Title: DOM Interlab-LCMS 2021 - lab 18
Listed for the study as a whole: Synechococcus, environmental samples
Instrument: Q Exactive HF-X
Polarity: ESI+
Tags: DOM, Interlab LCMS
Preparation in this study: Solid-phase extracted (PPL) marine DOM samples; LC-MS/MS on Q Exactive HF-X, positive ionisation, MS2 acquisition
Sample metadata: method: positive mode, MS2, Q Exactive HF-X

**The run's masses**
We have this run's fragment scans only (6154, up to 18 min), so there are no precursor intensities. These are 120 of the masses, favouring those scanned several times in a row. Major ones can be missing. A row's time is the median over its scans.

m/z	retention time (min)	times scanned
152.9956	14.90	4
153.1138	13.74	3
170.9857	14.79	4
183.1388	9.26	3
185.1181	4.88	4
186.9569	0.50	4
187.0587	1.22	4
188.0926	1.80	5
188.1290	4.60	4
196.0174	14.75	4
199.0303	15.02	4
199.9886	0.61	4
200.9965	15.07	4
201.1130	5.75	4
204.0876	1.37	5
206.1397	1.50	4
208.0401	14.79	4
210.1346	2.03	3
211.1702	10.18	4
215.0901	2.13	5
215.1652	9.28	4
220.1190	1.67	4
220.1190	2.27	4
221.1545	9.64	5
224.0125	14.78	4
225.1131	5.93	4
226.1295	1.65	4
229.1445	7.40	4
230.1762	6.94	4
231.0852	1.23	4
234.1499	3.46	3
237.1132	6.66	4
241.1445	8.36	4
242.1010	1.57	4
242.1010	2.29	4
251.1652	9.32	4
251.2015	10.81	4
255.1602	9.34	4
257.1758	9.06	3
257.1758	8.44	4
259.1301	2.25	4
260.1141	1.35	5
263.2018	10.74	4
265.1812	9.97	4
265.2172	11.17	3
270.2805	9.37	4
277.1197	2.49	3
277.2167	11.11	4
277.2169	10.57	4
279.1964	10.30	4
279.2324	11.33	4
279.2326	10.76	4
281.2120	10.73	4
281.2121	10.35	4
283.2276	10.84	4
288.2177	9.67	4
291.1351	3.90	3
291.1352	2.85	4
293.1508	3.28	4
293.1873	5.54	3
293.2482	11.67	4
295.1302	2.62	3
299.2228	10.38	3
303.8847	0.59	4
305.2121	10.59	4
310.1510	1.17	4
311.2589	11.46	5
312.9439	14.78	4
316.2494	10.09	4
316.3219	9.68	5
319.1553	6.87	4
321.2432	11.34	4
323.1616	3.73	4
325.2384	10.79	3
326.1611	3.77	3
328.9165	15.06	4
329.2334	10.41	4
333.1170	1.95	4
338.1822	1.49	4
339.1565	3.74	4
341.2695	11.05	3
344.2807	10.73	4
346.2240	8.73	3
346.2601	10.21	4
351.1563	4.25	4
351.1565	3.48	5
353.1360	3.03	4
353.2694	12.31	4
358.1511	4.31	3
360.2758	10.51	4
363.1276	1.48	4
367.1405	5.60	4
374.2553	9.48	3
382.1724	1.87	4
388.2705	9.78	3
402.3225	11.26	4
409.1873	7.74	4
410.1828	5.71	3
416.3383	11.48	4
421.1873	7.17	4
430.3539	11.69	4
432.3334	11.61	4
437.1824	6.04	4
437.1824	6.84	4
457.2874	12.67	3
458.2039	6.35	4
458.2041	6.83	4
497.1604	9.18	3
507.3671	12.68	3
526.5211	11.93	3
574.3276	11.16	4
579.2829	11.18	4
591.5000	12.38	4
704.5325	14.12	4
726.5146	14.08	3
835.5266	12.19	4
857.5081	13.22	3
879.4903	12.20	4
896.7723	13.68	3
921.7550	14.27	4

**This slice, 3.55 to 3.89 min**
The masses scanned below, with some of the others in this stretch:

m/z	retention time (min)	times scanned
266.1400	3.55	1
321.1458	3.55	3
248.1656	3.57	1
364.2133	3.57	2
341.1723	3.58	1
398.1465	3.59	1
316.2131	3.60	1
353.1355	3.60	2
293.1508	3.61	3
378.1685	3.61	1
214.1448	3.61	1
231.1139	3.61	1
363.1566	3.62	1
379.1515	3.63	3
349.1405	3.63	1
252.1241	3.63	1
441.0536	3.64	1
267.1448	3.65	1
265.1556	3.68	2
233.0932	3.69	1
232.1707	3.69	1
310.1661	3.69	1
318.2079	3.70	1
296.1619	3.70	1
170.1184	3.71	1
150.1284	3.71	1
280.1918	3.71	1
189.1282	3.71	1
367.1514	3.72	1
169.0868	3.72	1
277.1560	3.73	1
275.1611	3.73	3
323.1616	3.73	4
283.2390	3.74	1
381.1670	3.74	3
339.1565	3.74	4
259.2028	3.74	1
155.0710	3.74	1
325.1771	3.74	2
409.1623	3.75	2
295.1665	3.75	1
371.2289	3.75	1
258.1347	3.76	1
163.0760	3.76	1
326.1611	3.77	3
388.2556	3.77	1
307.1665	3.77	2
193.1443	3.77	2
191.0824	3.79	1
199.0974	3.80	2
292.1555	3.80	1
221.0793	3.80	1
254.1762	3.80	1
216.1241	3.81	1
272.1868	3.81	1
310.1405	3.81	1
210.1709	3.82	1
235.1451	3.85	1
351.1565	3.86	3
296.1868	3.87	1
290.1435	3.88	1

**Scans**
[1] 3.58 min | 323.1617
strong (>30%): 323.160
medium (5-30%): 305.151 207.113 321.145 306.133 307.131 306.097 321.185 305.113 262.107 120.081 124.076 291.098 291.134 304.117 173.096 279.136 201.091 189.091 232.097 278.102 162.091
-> Tentative composition C16H23N2O5+. Confidence 0.82.
Peaks: 323.160: C16H23N2O5+ precursor; 306.133: C16H20NO5+; 305.151: C16H21N2O4+; 291.134: C15H19N2O4+; 278.102: C14H16NO5+; 262.107: C14H16NO4+; 232.097: C13H14NO3+; 207.113: C11H15N2O2+; 201.091: C13H13O2+; 189.091: C12H13O2+; 173.096: C12H13O+; 162.091: C10H12NO+; 124.076: C7H10NO+; 120.081: C8H10N+

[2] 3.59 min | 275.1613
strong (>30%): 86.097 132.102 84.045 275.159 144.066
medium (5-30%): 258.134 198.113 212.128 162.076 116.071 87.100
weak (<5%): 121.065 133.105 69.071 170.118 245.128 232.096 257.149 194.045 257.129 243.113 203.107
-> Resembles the [M+H]+ spectrum of gamma-Glutamylleucine (CC(C)CC(N=C(O)CCC(N)C(=O)O)C(=O)O, m/z 261.1445); the precursor differs by +CH2. Ion C12H23N2O5+, neutral C12H22N2O5. Reads as one more CH2 (methylated form or homolog). The link is tentative.
Peaks: 275.159: C12H23N2O5+ precursor; 258.134: C12H20NO5+; 257.149: C12H21N2O4+; 212.128: C11H18NO3+; 198.113: C10H16NO3+; 170.118: C9H16NO2+; 144.066: C6H10NO3+; 132.102: C6H14NO2+; 116.071: C5H10NO2+; 86.097: C5H12N+; 84.045: C4H6NO+

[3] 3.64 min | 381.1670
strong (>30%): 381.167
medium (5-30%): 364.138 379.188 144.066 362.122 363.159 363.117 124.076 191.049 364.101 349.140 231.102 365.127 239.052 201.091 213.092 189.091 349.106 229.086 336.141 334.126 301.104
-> Tentative composition C18H25N2O7+. Confidence 0.57.
Peaks: 381.167: C18H25N2O7+ precursor; 364.138: C18H22NO7+; 349.140: C17H21N2O6+; 301.104: C12H17N2O7+; 231.102: C14H15O3+; 229.086: C14H13O3+; 213.092: C14H13O2+; 201.091: C13H13O2+; 189.091: C12H13O2+; 144.066: C6H10NO3+; 124.076: C7H10NO+

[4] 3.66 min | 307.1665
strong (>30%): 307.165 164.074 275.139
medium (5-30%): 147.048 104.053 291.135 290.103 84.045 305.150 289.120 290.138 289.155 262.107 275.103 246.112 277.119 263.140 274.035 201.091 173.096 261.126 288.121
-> Tentative composition C16H23N2O4+. A better scan would help confirm this. Confidence 0.79.
Peaks: 307.165: C16H23N2O4+ precursor; 291.135: C15H19N2O4+; 290.138: C16H20NO4+; 289.155: C16H21N2O3+; 277.119: C14H17N2O4+; 275.139: C15H19N2O3+; 263.140: C14H19N2O3+; 262.107: C14H16NO4+; 246.112: C14H16NO3+; 201.091: C13H13O2+; 173.096: C12H13O+; 84.045: C4H6NO+

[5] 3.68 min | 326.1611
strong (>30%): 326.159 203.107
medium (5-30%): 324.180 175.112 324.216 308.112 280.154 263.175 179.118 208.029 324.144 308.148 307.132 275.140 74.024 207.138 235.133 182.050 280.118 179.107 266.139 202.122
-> Ion C16H24NO6+, likely [M+H]+ of C16H23NO6; structure open. Confidence 0.71.
Peaks: 326.159: C16H24NO6+ precursor; 308.148: C16H22NO5+; 280.154: C15H22NO4+; 280.118: C14H18NO5+; 266.139: C14H20NO4+; 235.133: C14H19O3+; 207.138: C13H19O2+; 203.107: C13H15O2+; 202.122: C13H16NO+; 179.107: C11H15O2+; 175.112: C12H15O+; 74.024: C2H4NO2+

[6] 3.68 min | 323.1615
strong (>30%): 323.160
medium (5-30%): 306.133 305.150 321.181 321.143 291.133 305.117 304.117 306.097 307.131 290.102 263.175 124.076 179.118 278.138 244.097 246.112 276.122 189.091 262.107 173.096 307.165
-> Ion C16H23N2O5+, likely [M+NH4]+ of C16H19NO5; structure open. Confidence 0.83.
Peaks: 323.160: C16H23N2O5+ precursor; 307.131: C15H19N2O5+; 306.133: C16H20NO5+; 305.150: C16H21N2O4+; 291.133: C15H19N2O4+; 276.122: C15H18NO4+; 262.107: C14H16NO4+; 246.112: C14H16NO3+; 244.097: C14H14NO3+; 189.091: C12H13O2+; 179.118: C10H15N2O+; 173.096: C12H13O+; 124.076: C7H10NO+

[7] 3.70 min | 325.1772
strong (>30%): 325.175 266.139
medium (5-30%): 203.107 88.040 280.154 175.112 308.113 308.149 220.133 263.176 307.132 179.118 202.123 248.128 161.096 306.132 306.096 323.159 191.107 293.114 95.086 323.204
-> Ion C16H25N2O5+, likely [M+NH4]+ of C16H21NO5; structure open. Confidence 0.82.
Peaks: 325.175: C16H25N2O5+ precursor; 308.149: C16H22NO5+; 280.154: C15H22NO4+; 266.139: C14H20NO4+; 263.176: C15H23N2O2+; 248.128: C14H18NO3+; 220.133: C13H18NO2+; 203.107: C13H15O2+; 202.123: C13H16NO+; 191.107: C12H15O2+; 179.118: C10H15N2O+; 175.112: C12H15O+; 161.096: C11H13O+; 95.086: C7H11+; 88.040: C3H6NO2+

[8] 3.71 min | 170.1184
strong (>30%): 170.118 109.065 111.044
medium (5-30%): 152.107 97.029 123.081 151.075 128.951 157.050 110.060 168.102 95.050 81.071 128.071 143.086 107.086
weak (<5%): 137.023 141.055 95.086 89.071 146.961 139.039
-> The ion is C9H16NO2+. Confidence 0.98.
Peaks: 170.118: C9H16NO2+ precursor; 152.107: C9H14NO+; 128.071: C6H10NO2+; 123.081: C8H11O+; 111.044: C6H7O2+; 110.060: C6H8NO+; 109.065: C7H9O+; 107.086: C8H11+; 97.029: C5H5O2+; 95.086: C7H11+; 95.050: C6H7O+; 81.071: C6H9+

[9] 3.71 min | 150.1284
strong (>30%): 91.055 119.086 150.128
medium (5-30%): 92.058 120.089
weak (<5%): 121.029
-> The ion is C10H16N+. Confidence 1.00. Class: Benzene and substituted derivatives.
Peaks: 150.128: C10H16N+ precursor; 119.086: C9H11+; 91.055: C7H7+

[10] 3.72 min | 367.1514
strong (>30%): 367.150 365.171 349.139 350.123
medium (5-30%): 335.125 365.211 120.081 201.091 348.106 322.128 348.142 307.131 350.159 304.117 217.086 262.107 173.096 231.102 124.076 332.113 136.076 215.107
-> Losses from the precursor: H2O to 349.139, CH4O to 335.125, CH3NO to 322.128, C2H4O2 to 307.131. By mass alone: 120.081 C8H10N+. No confident formula. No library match.

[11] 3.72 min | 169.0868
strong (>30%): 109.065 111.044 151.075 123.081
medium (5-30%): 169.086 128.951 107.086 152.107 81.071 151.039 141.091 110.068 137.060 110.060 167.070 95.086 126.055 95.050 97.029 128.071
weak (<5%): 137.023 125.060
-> The ion is C9H13O3+. Confidence 1.00.
Peaks: 169.086: C9H13O3+ precursor; 151.075: C9H11O2+; 141.091: C8H13O2+; 137.060: C8H9O2+; 125.060: C7H9O2+; 123.081: C8H11O+; 111.044: C6H7O2+; 109.065: C7H9O+; 107.086: C8H11+; 97.029: C5H5O2+; 95.086: C7H11+; 95.050: C6H7O+; 81.071: C6H9+

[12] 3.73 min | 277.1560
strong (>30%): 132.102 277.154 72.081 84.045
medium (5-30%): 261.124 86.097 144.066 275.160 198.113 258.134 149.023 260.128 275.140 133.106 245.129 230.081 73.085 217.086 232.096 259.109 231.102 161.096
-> Tentative composition C15H21N2O3+. Confidence 0.81.
Peaks: 277.154: C15H21N2O3+ precursor; 261.124: C14H17N2O3+; 260.128: C15H18NO3+; 245.129: C14H17N2O2+; 232.096: C13H14NO3+; 231.102: C14H15O3+; 217.086: C13H13O3+; 198.113: C10H16NO3+; 161.096: C11H13O+; 149.023: C8H5O3+; 144.066: C6H10NO3+; 132.102: C6H14NO2+; 86.097: C5H12N+; 84.045: C4H6NO+; 72.081: C4H10N+

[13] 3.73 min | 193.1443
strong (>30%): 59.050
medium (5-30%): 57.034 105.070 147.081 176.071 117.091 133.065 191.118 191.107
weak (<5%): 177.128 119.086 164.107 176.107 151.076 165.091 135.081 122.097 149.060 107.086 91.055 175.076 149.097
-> Ion C9H21O4+, likely [M+H]+ of C9H20O4; structure open. Confidence 0.81. Class: Organooxygen compounds.
Peaks: 117.091: C6H13O2+; 105.070: C8H9+; 59.050: C3H7O+; 57.034: C3H5O+

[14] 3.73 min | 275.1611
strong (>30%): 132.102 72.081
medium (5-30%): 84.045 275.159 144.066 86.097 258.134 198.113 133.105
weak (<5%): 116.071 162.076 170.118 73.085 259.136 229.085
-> Ion C12H23N2O5+, likely [M+H]+ of C12H22N2O5; structure open. Confidence 0.99. Class: Carboxylic acids and derivatives.
Peaks: 275.159: C12H23N2O5+ precursor; 258.134: C12H20NO5+; 198.113: C10H16NO3+; 144.066: C6H10NO3+; 132.102: C6H14NO2+; 86.097: C5H12N+; 84.045: C4H6NO+; 72.081: C4H10N+
Ranked candidates for C12H22N2O5 [M+H]+: 0.14 COC(=O)C(N)CCC(=O)NC(C(=O)OC)C(C)C (in silico); 0.86 something else

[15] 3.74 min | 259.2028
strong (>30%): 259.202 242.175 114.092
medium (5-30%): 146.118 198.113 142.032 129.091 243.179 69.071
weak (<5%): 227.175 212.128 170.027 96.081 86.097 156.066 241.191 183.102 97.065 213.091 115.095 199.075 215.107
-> Ion C13H27N2O3+, likely [M+H]+ of C13H26N2O3; structure open. Confidence 0.95.
Peaks: 259.202: C13H27N2O3+ precursor; 242.175: C13H24NO3+; 241.191: C13H25N2O2+; 227.175: C12H23N2O2+; 146.118: C7H16NO2+; 129.091: C7H13O2+; 114.092: C6H12NO+; 96.081: C6H10N+; 86.097: C5H12N+; 69.071: C5H9+
Ranked candidates for C13H26N2O3 [M+H]+: 0.12 methyl 6-(6-aminohexanoylamino)hexanoate, COC(=O)CCCCCNC(=O)CCCCCN (in silico); 0.88 something else

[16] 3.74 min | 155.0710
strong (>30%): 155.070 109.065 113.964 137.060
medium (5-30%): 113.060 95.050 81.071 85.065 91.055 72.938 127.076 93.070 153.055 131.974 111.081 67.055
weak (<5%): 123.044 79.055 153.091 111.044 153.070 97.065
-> The ion is C8H11O3+. Confidence 0.99.
Peaks: 155.070: C8H11O3+ precursor; 137.060: C8H9O2+; 127.076: C7H11O2+; 123.044: C7H7O2+; 113.060: C6H9O2+; 111.081: C7H11O+; 111.044: C6H7O2+; 109.065: C7H9O+; 97.065: C6H9O+; 95.050: C6H7O+; 93.070: C7H9+; 91.055: C7H7+; 85.065: C5H9O+; 81.071: C6H9+; 79.055: C6H7+; 67.055: C5H7+

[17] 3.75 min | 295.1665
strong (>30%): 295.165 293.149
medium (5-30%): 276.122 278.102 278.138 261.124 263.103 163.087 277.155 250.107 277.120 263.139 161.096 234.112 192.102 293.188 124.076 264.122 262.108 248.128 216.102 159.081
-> The ion is C15H23N2O4+. A better scan would help confirm this. Confidence 0.98.
Peaks: 295.165: C15H23N2O4+ precursor; 278.138: C15H20NO4+; 277.155: C15H21N2O3+; 263.139: C14H19N2O3+; 261.124: C14H17N2O3+; 250.107: C13H16NO4+; 248.128: C14H18NO3+; 234.112: C13H16NO3+; 216.102: C13H14NO2+; 192.102: C11H14NO2+; 163.087: C9H11N2O+; 161.096: C11H13O+; 159.081: C11H11O+; 124.076: C7H10NO+

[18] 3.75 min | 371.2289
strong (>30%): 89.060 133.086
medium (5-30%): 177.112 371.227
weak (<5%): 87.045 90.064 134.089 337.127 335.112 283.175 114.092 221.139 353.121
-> [M+H]+ of C16H34O9, probably Octaethylene glycol, OCCOCCOCCOCCOCCOCCOCCOCCO. Confidence 0.89. Class: Organooxygen compounds.
Peaks: 371.227: C16H35O9+ precursor; 177.112: C8H17O4+ from *CCOCCOCCOCCO; 133.086: C6H13O3+ from *CCOCCOCCO; 89.060: C4H9O2+ from *CCOCCO
Ranked candidates for C16H34O9 [M+H]+: 0.89 Octaethylene glycol, OCCOCCOCCOCCOCCOCCOCCOCCO; 0.11 something else

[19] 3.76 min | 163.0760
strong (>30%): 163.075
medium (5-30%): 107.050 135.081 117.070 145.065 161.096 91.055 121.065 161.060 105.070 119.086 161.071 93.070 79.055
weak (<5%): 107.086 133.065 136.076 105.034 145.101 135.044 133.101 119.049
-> The ion is C10H11O2+. Confidence 1.00.
Peaks: 163.075: C10H11O2+ precursor; 145.065: C10H9O+; 135.081: C9H11O+; 135.044: C8H7O2+; 133.065: C9H9O+; 121.065: C8H9O+; 119.086: C9H11+; 119.049: C8H7O+; 117.070: C9H9+; 107.086: C8H11+; 107.050: C7H7O+; 105.070: C8H9+; 105.034: C7H5O+; 93.070: C7H9+; 91.055: C7H7+; 79.055: C6H7+

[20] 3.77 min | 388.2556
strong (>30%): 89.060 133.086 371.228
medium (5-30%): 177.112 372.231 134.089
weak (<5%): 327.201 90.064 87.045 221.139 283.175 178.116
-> Elutes with scan 18, and together they fit one molecule, C16H34O9, as [M+H]+ there and [M+NH4]+ here. Best structure, with high confidence: Octaethylene glycol, OCCOCCOCCOCCOCCOCCOCCOCCO (C16H34O9, [M+NH4]+). Confidence 0.91. Class: Organooxygen compounds.
Peaks: 371.228: C16H35O9+; 327.201: C14H31O8+ from *OCCOCCOCCOCCOCCOCCOCCO; 177.112: C8H17O4+ from *CCOCCOCCOCCO; 133.086: C6H13O3+ from *CCOCCOCCO; 89.060: C4H9O2+ from *CCOCCO
Ranked candidates for C16H34O9 [M+NH4]+: 0.91 Octaethylene glycol, OCCOCCOCCOCCOCCOCCOCCOCCO; 0.09 something else

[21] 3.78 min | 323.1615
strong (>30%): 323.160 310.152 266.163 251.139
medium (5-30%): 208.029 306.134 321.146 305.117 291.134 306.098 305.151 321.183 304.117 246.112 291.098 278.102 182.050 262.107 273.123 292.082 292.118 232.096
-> The ion is C16H23N2O5+. Confidence 0.91.
Peaks: 323.160: C16H23N2O5+ precursor; 310.152: C15H22N2O5+•; 306.134: C16H20NO5+; 305.151: C16H21N2O4+; 292.118: C15H18NO5+; 291.134: C15H19N2O4+; 278.102: C14H16NO5+; 273.123: C15H17N2O3+; 266.163: C14H22N2O3+•; 262.107: C14H16NO4+; 251.139: C13H19N2O3+; 246.112: C14H16NO3+; 232.096: C13H14NO3+

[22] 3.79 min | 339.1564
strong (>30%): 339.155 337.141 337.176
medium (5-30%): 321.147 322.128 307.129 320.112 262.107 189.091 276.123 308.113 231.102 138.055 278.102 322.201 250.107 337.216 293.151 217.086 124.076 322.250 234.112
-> Ion C16H23N2O6+, likely [M+NH4]+ of C16H19NO6; structure open. Confidence 0.84.
Peaks: 339.155: C16H23N2O6+ precursor; 322.128: C16H20NO6+; 321.147: C16H21N2O5+; 308.113: C15H18NO6+; 307.129: C15H19N2O5+; 293.151: C15H21N2O4+; 278.102: C14H16NO5+; 276.123: C15H18NO4+; 262.107: C14H16NO4+; 250.107: C13H16NO4+; 234.112: C13H16NO3+; 231.102: C14H15O3+; 217.086: C13H13O3+; 189.091: C12H13O2+; 138.055: C7H8NO2+; 124.076: C7H10NO+

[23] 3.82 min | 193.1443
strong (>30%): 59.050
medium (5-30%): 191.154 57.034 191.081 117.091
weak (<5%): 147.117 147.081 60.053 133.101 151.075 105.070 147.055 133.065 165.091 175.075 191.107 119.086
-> Ion C9H21O4+, likely [M+H]+ of C9H20O4; structure open. Confidence 0.92. Class: Organooxygen compounds. A better scan would help confirm this.
Peaks: 117.091: C6H13O2+; 59.050: C3H7O+; 57.034: C3H5O+

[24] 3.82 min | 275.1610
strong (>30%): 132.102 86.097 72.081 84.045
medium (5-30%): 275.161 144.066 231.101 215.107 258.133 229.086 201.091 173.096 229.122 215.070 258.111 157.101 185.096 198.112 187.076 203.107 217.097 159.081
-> Ion C12H23N2O5+, likely [M+H]+ of C12H22N2O5; structure open. Confidence 0.77. Class: Carboxylic acids and derivatives.
Peaks: 275.161: C12H23N2O5+ precursor; 258.133: C12H20NO5+; 198.112: C10H16NO3+; 159.081: C11H11O+; 144.066: C6H10NO3+; 132.102: C6H14NO2+; 86.097: C5H12N+; 84.045: C4H6NO+; 72.081: C4H10N+

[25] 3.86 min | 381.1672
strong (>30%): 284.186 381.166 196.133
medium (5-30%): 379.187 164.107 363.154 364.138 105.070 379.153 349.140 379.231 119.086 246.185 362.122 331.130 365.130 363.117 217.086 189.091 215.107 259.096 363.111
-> Ion C18H25N2O7+, likely [M+H]+ of C18H24N2O7; structure open. A better scan would help confirm this. Confidence 0.73.
Peaks: 381.166: C18H25N2O7+ precursor; 364.138: C18H22NO7+; 363.154: C18H23N2O6+; 349.140: C17H21N2O6+; 331.130: C17H19N2O5+; 259.096: C15H15O4+; 246.185: C16H24NO+; 217.086: C13H13O3+; 215.107: C14H15O2+; 196.133: C11H18NO2+; 189.091: C12H13O2+; 164.107: C10H14NO+; 119.086: C9H11+; 105.070: C8H9+

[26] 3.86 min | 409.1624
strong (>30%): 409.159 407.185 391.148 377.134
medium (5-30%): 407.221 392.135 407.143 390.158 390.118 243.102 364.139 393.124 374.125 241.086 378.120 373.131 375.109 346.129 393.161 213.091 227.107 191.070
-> Losses from the precursor: NH3 to 392.135, CH5N to 378.120, H2O + NH3 to 374.125, CH3NO to 364.139. No confident formula. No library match.

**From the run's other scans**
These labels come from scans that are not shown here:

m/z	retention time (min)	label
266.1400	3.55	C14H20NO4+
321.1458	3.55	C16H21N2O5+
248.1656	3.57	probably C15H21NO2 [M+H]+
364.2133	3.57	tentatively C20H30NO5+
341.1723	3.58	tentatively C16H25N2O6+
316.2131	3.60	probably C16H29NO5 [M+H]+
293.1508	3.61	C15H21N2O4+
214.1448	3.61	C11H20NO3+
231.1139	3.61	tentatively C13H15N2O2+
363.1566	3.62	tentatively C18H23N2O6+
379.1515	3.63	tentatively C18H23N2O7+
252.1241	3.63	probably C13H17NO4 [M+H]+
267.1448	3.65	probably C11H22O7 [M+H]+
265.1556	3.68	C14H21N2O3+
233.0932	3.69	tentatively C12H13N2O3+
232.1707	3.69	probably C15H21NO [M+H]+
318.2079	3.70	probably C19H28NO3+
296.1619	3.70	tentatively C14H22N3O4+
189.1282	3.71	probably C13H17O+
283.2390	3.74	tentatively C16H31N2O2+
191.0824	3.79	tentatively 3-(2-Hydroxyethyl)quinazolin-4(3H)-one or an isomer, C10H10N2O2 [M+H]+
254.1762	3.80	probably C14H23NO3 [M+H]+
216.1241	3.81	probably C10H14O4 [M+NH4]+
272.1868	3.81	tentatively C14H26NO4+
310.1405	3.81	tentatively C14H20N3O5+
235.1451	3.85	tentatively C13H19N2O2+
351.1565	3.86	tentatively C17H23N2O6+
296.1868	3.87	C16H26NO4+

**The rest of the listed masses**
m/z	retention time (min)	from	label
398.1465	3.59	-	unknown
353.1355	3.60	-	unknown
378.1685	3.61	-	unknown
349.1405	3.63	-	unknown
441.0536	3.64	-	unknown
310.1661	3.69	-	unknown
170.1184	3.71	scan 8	C9H16NO2+
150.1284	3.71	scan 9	C10H16N+
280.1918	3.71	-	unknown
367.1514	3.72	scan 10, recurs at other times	unknown (perhaps background, or a peak's tail)
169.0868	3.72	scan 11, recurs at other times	C9H13O3+ (perhaps background, or a peak's tail)
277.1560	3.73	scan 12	tentatively C15H21N2O3+
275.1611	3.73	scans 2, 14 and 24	probably C12H22N2O5 [M+H]+
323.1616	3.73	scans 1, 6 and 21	probably C16H19NO5 [M+NH4]+
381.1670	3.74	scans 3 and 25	probably C18H24N2O7 [M+H]+
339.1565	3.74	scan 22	probably C16H19NO6 [M+NH4]+
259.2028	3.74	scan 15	probably C13H26N2O3 [M+H]+
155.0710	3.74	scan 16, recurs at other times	C8H11O3+ (perhaps background, or a peak's tail)
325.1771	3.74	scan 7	probably C16H21NO5 [M+NH4]+
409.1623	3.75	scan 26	unknown
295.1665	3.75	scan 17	probably C15H23N2O4+
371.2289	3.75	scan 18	likely Octaethylene glycol, C16H34O9 [M+H]+, usually a lab contaminant
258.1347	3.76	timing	probably [M+H-NH3]+ of the molecule that gives 275.1611 (C12H22N2O5)
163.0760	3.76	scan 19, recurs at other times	C10H11O2+ (perhaps background, or a peak's tail)
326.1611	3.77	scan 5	probably C16H23NO6 [M+H]+
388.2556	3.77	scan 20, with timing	probably [M+NH4]+ of the molecule that gives 371.2289 (likely Octaethylene glycol), usually a lab contaminant
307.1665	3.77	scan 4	tentatively C16H23N2O4+
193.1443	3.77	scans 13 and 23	probably C9H20O4 [M+H]+
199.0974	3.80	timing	probably [M+H]+ of the molecule that gives 216.1241 (C10H14O4)
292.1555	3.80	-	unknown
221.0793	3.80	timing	probably [M+Na]+ of the molecule that gives 216.1241 (C10H14O4)
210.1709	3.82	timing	probably [M+NH4]+ of the molecule that gives 193.1443 (C9H20O4)
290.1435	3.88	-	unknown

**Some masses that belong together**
- At 3.73 min, 2 masses probably come from one molecule, C12H22N2O5: 275.1611 [M+H]+ and 258.1347 [M+H-NH3]+.
- At 3.75 min, 2 masses probably come from one molecule, likely Octaethylene glycol (C16H34O9), usually a lab contaminant: 371.2289 [M+H]+ and 388.2556 [M+NH4]+.
- At 3.77 min, 2 masses probably come from one molecule, C9H20O4: 193.1443 [M+H]+ and 210.1709 [M+NH4]+.
- At 3.81 min, 3 masses probably come from one molecule, C10H14O4: 216.1241 [M+NH4]+, 199.0974 [M+H]+ and 221.0793 [M+Na]+.